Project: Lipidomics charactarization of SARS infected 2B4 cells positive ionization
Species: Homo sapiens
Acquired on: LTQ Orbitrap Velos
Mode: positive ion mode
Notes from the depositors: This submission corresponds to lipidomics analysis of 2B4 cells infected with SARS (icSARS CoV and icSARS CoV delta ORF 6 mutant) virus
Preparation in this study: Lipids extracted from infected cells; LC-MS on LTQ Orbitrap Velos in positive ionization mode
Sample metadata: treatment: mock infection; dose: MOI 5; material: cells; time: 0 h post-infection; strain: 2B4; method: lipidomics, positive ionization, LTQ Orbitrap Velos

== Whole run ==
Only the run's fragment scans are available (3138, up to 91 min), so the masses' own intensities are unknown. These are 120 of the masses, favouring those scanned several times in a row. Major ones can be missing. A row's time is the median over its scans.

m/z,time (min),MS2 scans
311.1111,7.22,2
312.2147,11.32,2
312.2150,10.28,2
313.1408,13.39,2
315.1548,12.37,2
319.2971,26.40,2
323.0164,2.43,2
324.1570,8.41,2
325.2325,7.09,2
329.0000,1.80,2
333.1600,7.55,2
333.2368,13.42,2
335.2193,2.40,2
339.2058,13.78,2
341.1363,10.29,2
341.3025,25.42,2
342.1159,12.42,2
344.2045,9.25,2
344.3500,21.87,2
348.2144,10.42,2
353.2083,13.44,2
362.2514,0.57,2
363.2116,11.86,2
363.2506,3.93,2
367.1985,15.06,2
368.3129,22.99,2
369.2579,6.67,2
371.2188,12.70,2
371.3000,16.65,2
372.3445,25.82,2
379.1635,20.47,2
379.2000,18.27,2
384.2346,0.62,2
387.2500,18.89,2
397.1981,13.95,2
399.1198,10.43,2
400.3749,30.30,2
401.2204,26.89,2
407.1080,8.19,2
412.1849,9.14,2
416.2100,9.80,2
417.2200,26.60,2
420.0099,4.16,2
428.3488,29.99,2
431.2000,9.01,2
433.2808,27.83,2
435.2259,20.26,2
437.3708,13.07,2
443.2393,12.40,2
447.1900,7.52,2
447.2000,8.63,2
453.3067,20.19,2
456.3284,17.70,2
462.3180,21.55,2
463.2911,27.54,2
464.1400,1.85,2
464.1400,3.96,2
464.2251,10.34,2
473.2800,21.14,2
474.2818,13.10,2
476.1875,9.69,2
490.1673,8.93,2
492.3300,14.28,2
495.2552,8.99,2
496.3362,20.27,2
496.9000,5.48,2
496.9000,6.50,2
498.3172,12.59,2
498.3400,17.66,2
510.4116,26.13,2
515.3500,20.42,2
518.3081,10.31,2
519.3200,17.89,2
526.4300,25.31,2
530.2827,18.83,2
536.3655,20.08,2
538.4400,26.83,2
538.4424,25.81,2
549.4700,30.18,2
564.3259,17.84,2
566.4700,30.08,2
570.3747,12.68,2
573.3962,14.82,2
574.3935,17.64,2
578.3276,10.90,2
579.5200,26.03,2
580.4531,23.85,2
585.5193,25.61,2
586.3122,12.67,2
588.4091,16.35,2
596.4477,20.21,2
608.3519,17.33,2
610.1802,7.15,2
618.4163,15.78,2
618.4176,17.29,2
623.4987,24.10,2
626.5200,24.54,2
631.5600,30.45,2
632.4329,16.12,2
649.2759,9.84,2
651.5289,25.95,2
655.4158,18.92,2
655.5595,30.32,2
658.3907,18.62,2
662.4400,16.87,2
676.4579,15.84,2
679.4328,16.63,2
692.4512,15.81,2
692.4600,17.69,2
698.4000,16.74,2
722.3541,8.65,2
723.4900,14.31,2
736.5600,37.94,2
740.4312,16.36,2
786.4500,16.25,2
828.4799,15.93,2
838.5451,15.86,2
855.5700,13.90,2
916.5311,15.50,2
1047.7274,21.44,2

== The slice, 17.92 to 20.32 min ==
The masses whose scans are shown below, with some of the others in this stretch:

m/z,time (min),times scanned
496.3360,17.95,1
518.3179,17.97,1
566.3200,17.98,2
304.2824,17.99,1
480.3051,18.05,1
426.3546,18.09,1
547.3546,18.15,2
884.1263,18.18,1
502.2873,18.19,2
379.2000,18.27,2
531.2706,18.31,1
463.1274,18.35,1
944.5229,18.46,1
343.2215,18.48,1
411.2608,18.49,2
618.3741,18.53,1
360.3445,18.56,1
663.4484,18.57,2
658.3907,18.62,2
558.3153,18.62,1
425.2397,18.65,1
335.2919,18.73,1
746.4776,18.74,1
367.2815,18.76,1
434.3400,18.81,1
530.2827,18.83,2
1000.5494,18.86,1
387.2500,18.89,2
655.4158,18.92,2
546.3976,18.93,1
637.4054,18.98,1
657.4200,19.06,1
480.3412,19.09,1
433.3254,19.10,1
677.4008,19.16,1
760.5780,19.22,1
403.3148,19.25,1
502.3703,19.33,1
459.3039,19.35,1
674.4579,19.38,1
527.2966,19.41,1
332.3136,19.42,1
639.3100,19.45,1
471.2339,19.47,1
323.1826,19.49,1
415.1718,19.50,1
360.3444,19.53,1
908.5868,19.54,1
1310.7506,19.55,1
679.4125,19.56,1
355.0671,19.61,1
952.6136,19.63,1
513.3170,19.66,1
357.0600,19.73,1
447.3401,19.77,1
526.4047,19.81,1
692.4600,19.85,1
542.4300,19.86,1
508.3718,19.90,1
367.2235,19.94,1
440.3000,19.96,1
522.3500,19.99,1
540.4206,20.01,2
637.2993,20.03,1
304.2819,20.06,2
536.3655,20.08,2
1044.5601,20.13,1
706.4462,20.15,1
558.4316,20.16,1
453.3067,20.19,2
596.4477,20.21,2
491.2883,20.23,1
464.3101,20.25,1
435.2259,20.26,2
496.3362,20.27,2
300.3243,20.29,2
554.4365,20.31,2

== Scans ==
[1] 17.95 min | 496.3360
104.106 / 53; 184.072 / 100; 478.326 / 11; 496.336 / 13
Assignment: Level 3: LPC 16:0 | C24H50NO7P | [M+H]+.
Fragment ions: 104.106: C5H14NO+ | 184.072: C5H15NO4P+ | 478.326: C24H49NO6P+ (loss of H2O) | 496.336: precursor

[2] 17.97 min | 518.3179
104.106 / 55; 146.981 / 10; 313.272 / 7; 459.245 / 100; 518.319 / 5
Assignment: Comes out with scan 1, and together they fit one molecule, C24H50NO7P, as [M+H]+ there and [M+Na]+ here. Probably LPC 16:0, C24H50NO7P, as [M+Na]+. (p = 0.73).
Fragment ions: 104.106: C5H14NO+ | 146.981: C2H5NaO4P+ | 313.272: C19H37O3+ | 459.245: C21H41NaO7P+ (loss of C3H9N) | 518.319: precursor

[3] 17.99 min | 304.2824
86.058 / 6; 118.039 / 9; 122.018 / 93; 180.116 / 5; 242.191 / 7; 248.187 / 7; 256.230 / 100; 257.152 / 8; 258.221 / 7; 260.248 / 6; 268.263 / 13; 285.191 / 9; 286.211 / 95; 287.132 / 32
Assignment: Best ion formula, uncertain: C17H38NO3+. A better scan would help confirm this. Much of the strong signal is not assigned to this ion.

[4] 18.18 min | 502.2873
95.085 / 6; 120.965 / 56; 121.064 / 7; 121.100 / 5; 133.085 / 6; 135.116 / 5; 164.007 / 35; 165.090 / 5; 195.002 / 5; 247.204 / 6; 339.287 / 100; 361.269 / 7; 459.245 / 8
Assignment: Likely formula C23H46NO7P ([M+Na]+, ion C23H46NNaO7P+). (p = 0.95).
Fragment ions: 95.085: C7H11+ | 121.064: C8H9O+ | 121.100: C9H13+ | 133.085: C6H13O3+ | 135.116: C10H15+ | 164.007: C2H8NNaO4P+ | 165.090: C10H13O2+ | 195.002: C3H9NaO6P+ | 247.204: C17H27O+ | 339.287: C21H39O3+ | 361.269: C21H38NaO3+ | 459.245: C21H41NaO7P+ (loss of C2H5N)

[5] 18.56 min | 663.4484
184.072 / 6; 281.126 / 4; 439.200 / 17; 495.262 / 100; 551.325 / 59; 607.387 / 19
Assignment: Level 2: Tris(2,4-di-tert-butylphenyl)phosphate | C42H63O4P | [M+H]+ | CC(C)(C)c1ccc(OP(=O)(Oc2ccc(C(C)(C)C)cc2C(C)(C)C)Oc2ccc(C(C)(C)C)cc2C(C)(C)C)c(C(C)(C)C)c1.
Fragment ions: 439.200: C26H32O4P+ | 495.262: C30H40O4P+ | 551.325: C34H48O4P+ | 607.387: C38H56O4P+ (loss of C4H8)

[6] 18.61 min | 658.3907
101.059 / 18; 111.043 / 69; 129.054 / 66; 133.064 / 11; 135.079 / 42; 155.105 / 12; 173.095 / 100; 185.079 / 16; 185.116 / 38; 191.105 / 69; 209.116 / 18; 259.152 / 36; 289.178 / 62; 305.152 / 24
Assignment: Likely formula C37H52O9 ([M+NH4]+, ion C37H56NO9+). (p = 0.92).
Fragment ions: 101.059: C5H9O2+ | 111.043: C6H7O2+ | 129.054: C6H9O3+ | 133.064: C9H9O+ | 135.079: C9H11O+ | 155.105: C9H15O2+ | 173.095: C12H13O+ | 185.079: C9H13O4+ | 185.116: C10H17O3+ | 191.105: C12H15O2+ | 209.116: C12H17O3+ | 259.152: C13H23O5+ | 289.178: C18H25O3+ | 305.152: C21H21O2+

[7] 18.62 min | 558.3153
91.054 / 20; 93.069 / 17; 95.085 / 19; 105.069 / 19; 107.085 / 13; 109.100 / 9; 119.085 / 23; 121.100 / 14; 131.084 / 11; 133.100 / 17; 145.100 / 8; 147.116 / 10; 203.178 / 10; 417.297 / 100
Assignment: Ion formula C28H49NO8P+; adduct and structure open. (p = 1.00).
Fragment ions: 91.054: C7H7+ | 93.069: C7H9+ | 95.085: C7H11+ | 105.069: C8H9+ | 107.085: C8H11+ | 109.100: C8H13+ | 119.085: C9H11+ | 121.100: C9H13+ | 131.084: C10H11+ | 133.100: C10H13+ | 145.100: C11H13+ | 147.116: C11H15+ | 203.178: C15H23+ | 417.297: C26H41O4+

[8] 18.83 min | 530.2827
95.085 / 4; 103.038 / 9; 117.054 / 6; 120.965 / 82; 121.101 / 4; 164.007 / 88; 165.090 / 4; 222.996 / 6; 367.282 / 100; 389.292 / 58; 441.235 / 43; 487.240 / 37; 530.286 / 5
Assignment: Likely formula C24H46NO8P ([M+Na]+, ion C24H46NNaO8P+). (p = 0.93).
Fragment ions: 95.085: C7H11+ | 103.038: C4H7O3+ | 117.054: C5H9O3+ | 121.101: C9H13+ | 164.007: C2H8NNaO4P+ | 165.090: C10H13O2+ | 222.996: C4H9NaO7P+ | 367.282: C22H39O4+ | 487.240: C22H41NaO8P+ (loss of C2H5N) | 530.286: precursor
Structure candidates for C24H46NO8P [M+Na]+, most likely first: CCCCCCCCC=CCCCCCCCC(=O)OCC(COP(=O)(O)OCCN)OC=O (in silico) 0.07 | CCCCCCCCC=CCCCCCCCC(=O)OC(COC=O)COP(=O)(O)OCCN (in silico) 0.05 | none of these 0.88

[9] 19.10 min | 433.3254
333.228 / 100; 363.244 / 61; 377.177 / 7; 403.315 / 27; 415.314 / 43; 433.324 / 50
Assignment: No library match. No formula scored well. Mass differences fit H2O to 415.314, CH2O to 403.315.

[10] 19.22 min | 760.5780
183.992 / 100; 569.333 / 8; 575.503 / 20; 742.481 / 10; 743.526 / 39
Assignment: Best ion formula, uncertain: C42H83NO8P+. A better scan would help confirm this.

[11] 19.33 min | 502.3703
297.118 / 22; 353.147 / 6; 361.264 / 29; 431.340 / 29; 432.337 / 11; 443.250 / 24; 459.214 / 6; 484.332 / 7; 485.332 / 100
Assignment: Best ion formula, uncertain: C27H52NO7+. A better scan would help confirm this.

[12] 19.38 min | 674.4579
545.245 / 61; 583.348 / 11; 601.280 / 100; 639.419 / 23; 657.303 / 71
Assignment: Best ion formula, uncertain: C39H64NO8+. A better scan would help confirm this. Much of the strong signal is not assigned to this ion.

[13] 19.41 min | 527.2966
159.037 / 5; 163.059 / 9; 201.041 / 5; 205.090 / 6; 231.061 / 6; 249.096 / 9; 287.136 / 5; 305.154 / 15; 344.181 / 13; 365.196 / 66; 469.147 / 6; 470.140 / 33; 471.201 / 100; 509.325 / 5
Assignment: Best ion formula, uncertain: C31H43O7+. A better scan would help confirm this.

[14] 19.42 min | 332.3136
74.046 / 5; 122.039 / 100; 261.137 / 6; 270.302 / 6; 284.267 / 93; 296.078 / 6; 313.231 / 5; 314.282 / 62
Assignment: Best ion formula, uncertain: C19H42NO3+. A better scan would help confirm this.

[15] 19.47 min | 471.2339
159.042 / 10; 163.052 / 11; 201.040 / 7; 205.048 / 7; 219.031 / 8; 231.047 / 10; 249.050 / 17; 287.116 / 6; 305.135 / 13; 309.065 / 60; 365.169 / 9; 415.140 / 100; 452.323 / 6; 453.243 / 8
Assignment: Ion formula C27H35O7+; adduct and structure open. A better scan would help confirm this. Much of the strong signal is not assigned to this ion.

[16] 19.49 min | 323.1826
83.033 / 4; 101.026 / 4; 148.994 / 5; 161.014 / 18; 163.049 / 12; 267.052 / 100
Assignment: Best ion formula, uncertain: C18H27O5+. A better scan would help confirm this. Much of the strong signal is not assigned to this ion.

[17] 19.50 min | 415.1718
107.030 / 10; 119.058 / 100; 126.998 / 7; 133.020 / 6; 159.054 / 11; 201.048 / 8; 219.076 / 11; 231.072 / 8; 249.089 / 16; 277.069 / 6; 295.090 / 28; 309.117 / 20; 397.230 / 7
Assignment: Ion formula C23H27O7+; adduct and structure open. A better scan would help confirm this. Much of the strong signal is not assigned to this ion.

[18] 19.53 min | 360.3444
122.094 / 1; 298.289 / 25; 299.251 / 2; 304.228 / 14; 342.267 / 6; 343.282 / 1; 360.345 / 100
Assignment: Best ion formula, uncertain: C21H46NO3+.

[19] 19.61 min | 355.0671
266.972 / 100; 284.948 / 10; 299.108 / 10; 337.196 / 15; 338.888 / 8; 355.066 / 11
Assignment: Likely inorganic or metal-containing ion. A better scan would help confirm this. (p = 0.78)

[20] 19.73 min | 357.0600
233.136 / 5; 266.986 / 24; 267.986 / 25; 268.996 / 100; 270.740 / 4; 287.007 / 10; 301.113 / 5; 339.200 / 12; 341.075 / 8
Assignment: Likely inorganic or metal-containing ion. A better scan would help confirm this. (p = 0.77)

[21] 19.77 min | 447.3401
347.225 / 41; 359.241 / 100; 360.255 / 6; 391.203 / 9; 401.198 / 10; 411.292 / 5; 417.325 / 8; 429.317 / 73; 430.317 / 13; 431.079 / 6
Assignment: Best ion formula, uncertain: C26H48NaO4+. A better scan would help confirm this. Much of the strong signal is not assigned to this ion.

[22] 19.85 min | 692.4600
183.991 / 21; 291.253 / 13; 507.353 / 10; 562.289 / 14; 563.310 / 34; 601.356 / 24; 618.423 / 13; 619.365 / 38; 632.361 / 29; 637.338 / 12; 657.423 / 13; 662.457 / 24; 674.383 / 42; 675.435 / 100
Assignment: Best ion formula, uncertain: C41H62N3O6+. A better scan would help confirm this.

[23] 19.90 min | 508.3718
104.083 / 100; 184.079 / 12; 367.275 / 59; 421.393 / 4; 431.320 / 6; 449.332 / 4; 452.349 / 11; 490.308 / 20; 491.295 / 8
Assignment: Best ion formula, uncertain: C26H55NO6P+. A better scan would help confirm this. (p = 0.75).
Fragment ions: 452.349: C23H51NO5P+ (loss of C3H4O)

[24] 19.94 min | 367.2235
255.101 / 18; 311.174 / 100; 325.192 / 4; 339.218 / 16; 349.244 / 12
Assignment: Best ion formula, uncertain: C24H31O3+. This ion alone may not settle the call. Much of the strong signal is not assigned to this ion.

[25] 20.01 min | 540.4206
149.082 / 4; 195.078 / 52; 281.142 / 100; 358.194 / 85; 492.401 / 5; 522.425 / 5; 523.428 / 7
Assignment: Best ion formula, uncertain: C31H58NO6+. A better scan would help confirm this.

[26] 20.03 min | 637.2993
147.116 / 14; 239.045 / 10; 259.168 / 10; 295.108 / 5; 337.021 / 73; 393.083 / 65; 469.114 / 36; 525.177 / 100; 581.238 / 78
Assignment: Best ion formula, uncertain: C33H51O8P2+. (p = 0.58).
Fragment ions: 147.116: C11H15+ | 239.045: C11H12O4P+ | 259.168: C17H23O2+ | 295.108: C15H20O4P+ | 337.021: C11H15O8P2+ | 393.083: C15H23O8P2+ | 469.114: C21H27O8P2+ | 525.177: C25H35O8P2+ | 581.238: C29H43O8P2+ (loss of C4H8)
Structure candidates for C33H50O8P2 [M+H]+, most likely first: CC(C)(C)c1ccc(OP2(=O)OCC3(CO2)COP(=O)(Oc2ccc(C(C)(C)C)cc2C(C)(C)C)OC3)c(C(C)(C)C)c1 0.47 | none of these 0.53

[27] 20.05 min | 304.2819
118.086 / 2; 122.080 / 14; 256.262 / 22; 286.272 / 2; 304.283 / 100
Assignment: [M+H]+ of C17H37NO3; a weak lead is N,N-bis(2-hydroxyethyl)tridecan-1-amine oxide, CCCCCCCCCCCCC[N+]([O-])(CCO)CCO or something close to it. (p = 0.52).
Fragment ions: 118.086: C5H12NO2+ | 122.080: C4H12NO3+ | 256.262: C16H34NO+ (loss of CH4O2) | 286.272: C17H36NO2+ (loss of H2O) | 304.283: precursor
Structure candidates for C17H37NO3 [M+H]+, most likely first: N,N-bis(2-hydroxyethyl)tridecan-1-amine oxide, CCCCCCCCCCCCC[N+]([O-])(CCO)CCO 0.39 | none of these 0.61

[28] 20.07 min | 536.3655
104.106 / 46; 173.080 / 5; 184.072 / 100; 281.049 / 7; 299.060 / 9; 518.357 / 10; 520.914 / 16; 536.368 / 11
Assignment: Level 3: LPC 19:1 | C27H54NO7P | [M+H]+.
Fragment ions: 104.106: C5H14NO+ | 173.080: C8H13O4+ | 184.072: C5H15NO4P+ | 518.357: C27H53NO6P+ (loss of H2O) | 536.368: precursor

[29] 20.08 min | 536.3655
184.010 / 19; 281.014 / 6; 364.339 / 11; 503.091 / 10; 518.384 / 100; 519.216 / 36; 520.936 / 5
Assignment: Ion formula C27H55NO7P+; adduct and structure open. A better scan would help confirm this. Much of the strong signal is not assigned to this ion.

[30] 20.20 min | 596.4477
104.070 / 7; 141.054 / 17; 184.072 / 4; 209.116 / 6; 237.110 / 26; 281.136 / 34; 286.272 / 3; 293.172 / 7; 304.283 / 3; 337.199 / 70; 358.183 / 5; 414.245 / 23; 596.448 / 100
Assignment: C34H62NO7+ fits the precursor's mass; [M+H]+ of C34H61NO7. Structure not assigned.
Fragment ions: 104.070: C4H10NO2+ | 141.054: C7H9O3+ | 209.116: C12H17O3+ | 237.110: C13H17O4+ | 281.136: C15H21O5+ | 286.272: C17H36NO2+ | 293.172: C17H25O4+ | 304.283: C17H38NO3+ | 337.199: C19H29O5+ | 358.183: C17H28NO7+ | 414.245: C21H36NO7+ | 596.448: precursor

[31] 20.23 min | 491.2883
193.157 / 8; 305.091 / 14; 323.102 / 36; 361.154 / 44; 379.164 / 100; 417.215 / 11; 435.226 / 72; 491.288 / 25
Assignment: Likely formula C28H43O5P ([M+H]+, ion C28H44O5P+). (p = 0.85).
Fragment ions: 193.157: C13H21O+ | 305.091: C16H18O4P+ | 323.102: C16H20O5P+ | 361.154: C20H26O4P+ | 379.164: C20H28O5P+ | 417.215: C24H34O4P+ (loss of C4H10O) | 435.226: C24H36O5P+ (loss of C4H8) | 491.288: precursor

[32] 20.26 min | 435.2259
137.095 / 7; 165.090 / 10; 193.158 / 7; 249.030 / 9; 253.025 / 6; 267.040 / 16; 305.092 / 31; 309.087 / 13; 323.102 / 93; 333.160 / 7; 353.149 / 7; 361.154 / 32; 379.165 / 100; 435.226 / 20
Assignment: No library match. Tentative formulas, best first: C24H36O5P+, score 0.44. Mass differences fit C4H8 to 379.165. Fragments with one fitting formula: 137.095 C9H13O+.

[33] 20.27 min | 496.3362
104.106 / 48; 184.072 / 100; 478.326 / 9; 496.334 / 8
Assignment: Lipid: LPC 16:0 (C24H50NO7P, [M+H]+).
Fragment ions: 104.106: C5H14NO+ | 184.072: C5H15NO4P+ | 478.326: C24H49NO6P+ (loss of H2O) | 496.334: precursor

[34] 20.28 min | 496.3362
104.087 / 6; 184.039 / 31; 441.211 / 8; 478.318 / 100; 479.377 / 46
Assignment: Ion formula C24H51NO7P+; adduct and structure open. A better scan would help confirm this.

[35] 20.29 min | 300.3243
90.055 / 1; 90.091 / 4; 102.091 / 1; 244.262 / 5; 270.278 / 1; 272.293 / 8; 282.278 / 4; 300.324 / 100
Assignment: Ion formula C19H42NO+; adduct and structure open. (p = 0.97).
Fragment ions: 90.091: C4H12NO+ | 102.091: C5H12NO+ | 244.262: C15H34NO+ (loss of C4H8) | 270.278: C17H36NO+ (loss of C2H6) | 272.293: C17H38NO+ (loss of C2H4) | 300.324: precursor

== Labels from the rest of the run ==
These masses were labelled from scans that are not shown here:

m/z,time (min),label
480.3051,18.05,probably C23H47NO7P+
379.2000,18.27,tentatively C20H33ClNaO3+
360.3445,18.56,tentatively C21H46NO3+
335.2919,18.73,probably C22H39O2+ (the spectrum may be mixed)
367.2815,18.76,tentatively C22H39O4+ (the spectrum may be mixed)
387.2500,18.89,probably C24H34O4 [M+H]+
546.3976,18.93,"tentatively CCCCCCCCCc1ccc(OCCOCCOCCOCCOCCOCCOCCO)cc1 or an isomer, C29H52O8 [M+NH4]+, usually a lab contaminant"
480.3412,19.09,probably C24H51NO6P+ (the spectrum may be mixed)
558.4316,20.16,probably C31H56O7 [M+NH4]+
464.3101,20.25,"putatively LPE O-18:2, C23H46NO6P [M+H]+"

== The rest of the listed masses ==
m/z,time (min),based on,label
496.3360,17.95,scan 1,"LPC 16:0, C24H50NO7P [M+H]+"
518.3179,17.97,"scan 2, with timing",probably [M+Na]+ of the molecule that gives 496.3360 (LPC 16:0)
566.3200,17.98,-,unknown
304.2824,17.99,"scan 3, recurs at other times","tentatively C17H38NO3+ (the spectrum may be mixed) (perhaps background, or a peak's tail)"
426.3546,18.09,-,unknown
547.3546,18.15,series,"likely a PEG-type polymer or detergent, one of a series with steps of C2H4O"
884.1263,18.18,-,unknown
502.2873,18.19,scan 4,probably C23H46NO7P [M+Na]+
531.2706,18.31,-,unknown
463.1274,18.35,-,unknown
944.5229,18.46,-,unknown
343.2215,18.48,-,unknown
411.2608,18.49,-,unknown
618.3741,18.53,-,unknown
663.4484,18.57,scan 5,"putatively Tris(2,4-di-tert-butylphenyl)phosphate, C42H63O4P [M+H]+, usually a lab contaminant"
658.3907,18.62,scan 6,probably C37H52O9 [M+NH4]+
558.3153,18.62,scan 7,C28H49NO8P+
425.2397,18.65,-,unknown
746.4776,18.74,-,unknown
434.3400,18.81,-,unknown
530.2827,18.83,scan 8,probably C24H46NO8P [M+Na]+
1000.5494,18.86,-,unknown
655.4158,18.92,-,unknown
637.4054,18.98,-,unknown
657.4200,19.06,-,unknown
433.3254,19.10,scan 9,unknown
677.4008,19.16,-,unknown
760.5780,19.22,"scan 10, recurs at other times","tentatively C42H83NO8P+ (perhaps background, or a peak's tail)"
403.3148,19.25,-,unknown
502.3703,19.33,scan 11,tentatively C27H52NO7+
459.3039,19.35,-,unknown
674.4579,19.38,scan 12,tentatively C39H64NO8+ (the spectrum may be mixed)
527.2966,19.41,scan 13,tentatively C31H43O7+
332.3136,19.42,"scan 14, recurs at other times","tentatively C19H42NO3+ (perhaps background, or a peak's tail)"
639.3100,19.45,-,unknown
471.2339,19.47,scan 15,probably C27H35O7+ (the spectrum may be mixed)
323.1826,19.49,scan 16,tentatively C18H27O5+ (the spectrum may be mixed)
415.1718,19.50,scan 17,probably C23H27O7+ (the spectrum may be mixed)
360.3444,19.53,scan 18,tentatively C21H46NO3+
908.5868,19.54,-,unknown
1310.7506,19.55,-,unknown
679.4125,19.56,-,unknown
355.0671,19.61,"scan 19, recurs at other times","probably an inorganic or metal-containing ion (perhaps background, or a peak's tail)"
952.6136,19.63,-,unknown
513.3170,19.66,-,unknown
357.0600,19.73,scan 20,probably an inorganic or metal-containing ion
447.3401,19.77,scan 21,tentatively C26H48NaO4+ (the spectrum may be mixed)
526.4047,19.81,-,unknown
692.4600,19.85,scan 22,tentatively C41H62N3O6+
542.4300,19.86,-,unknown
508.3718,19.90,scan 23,tentatively C26H55NO6P+
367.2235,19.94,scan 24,tentatively C24H31O3+ (the spectrum may be mixed)
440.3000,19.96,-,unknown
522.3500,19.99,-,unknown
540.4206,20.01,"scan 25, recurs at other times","tentatively C31H58NO6+ (perhaps background, or a peak's tail)"
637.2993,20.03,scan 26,tentatively C33H51O8P2+
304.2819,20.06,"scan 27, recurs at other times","tentatively N,N-bis(2-hydroxyethyl)tridecan-1-amine oxide or an isomer, C17H37NO3 [M+H]+, usually a lab contaminant (perhaps background, or a peak's tail)"
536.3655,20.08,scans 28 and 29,"LPC 19:1, C27H54NO7P [M+H]+"
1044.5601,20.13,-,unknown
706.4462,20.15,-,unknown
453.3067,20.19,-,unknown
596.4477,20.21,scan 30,probably C34H61NO7 [M+H]+
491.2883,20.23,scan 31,probably C28H43O5P [M+H]+
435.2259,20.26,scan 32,unknown
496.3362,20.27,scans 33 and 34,"LPC 16:0, C24H50NO7P [M+H]+"
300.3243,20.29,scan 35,C19H42NO+
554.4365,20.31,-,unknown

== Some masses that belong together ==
- At 17.95 min, 2 masses probably come from one molecule, LPC 16:0 (C24H50NO7P): 496.3360 [M+H]+ and 518.3179 [M+Na]+.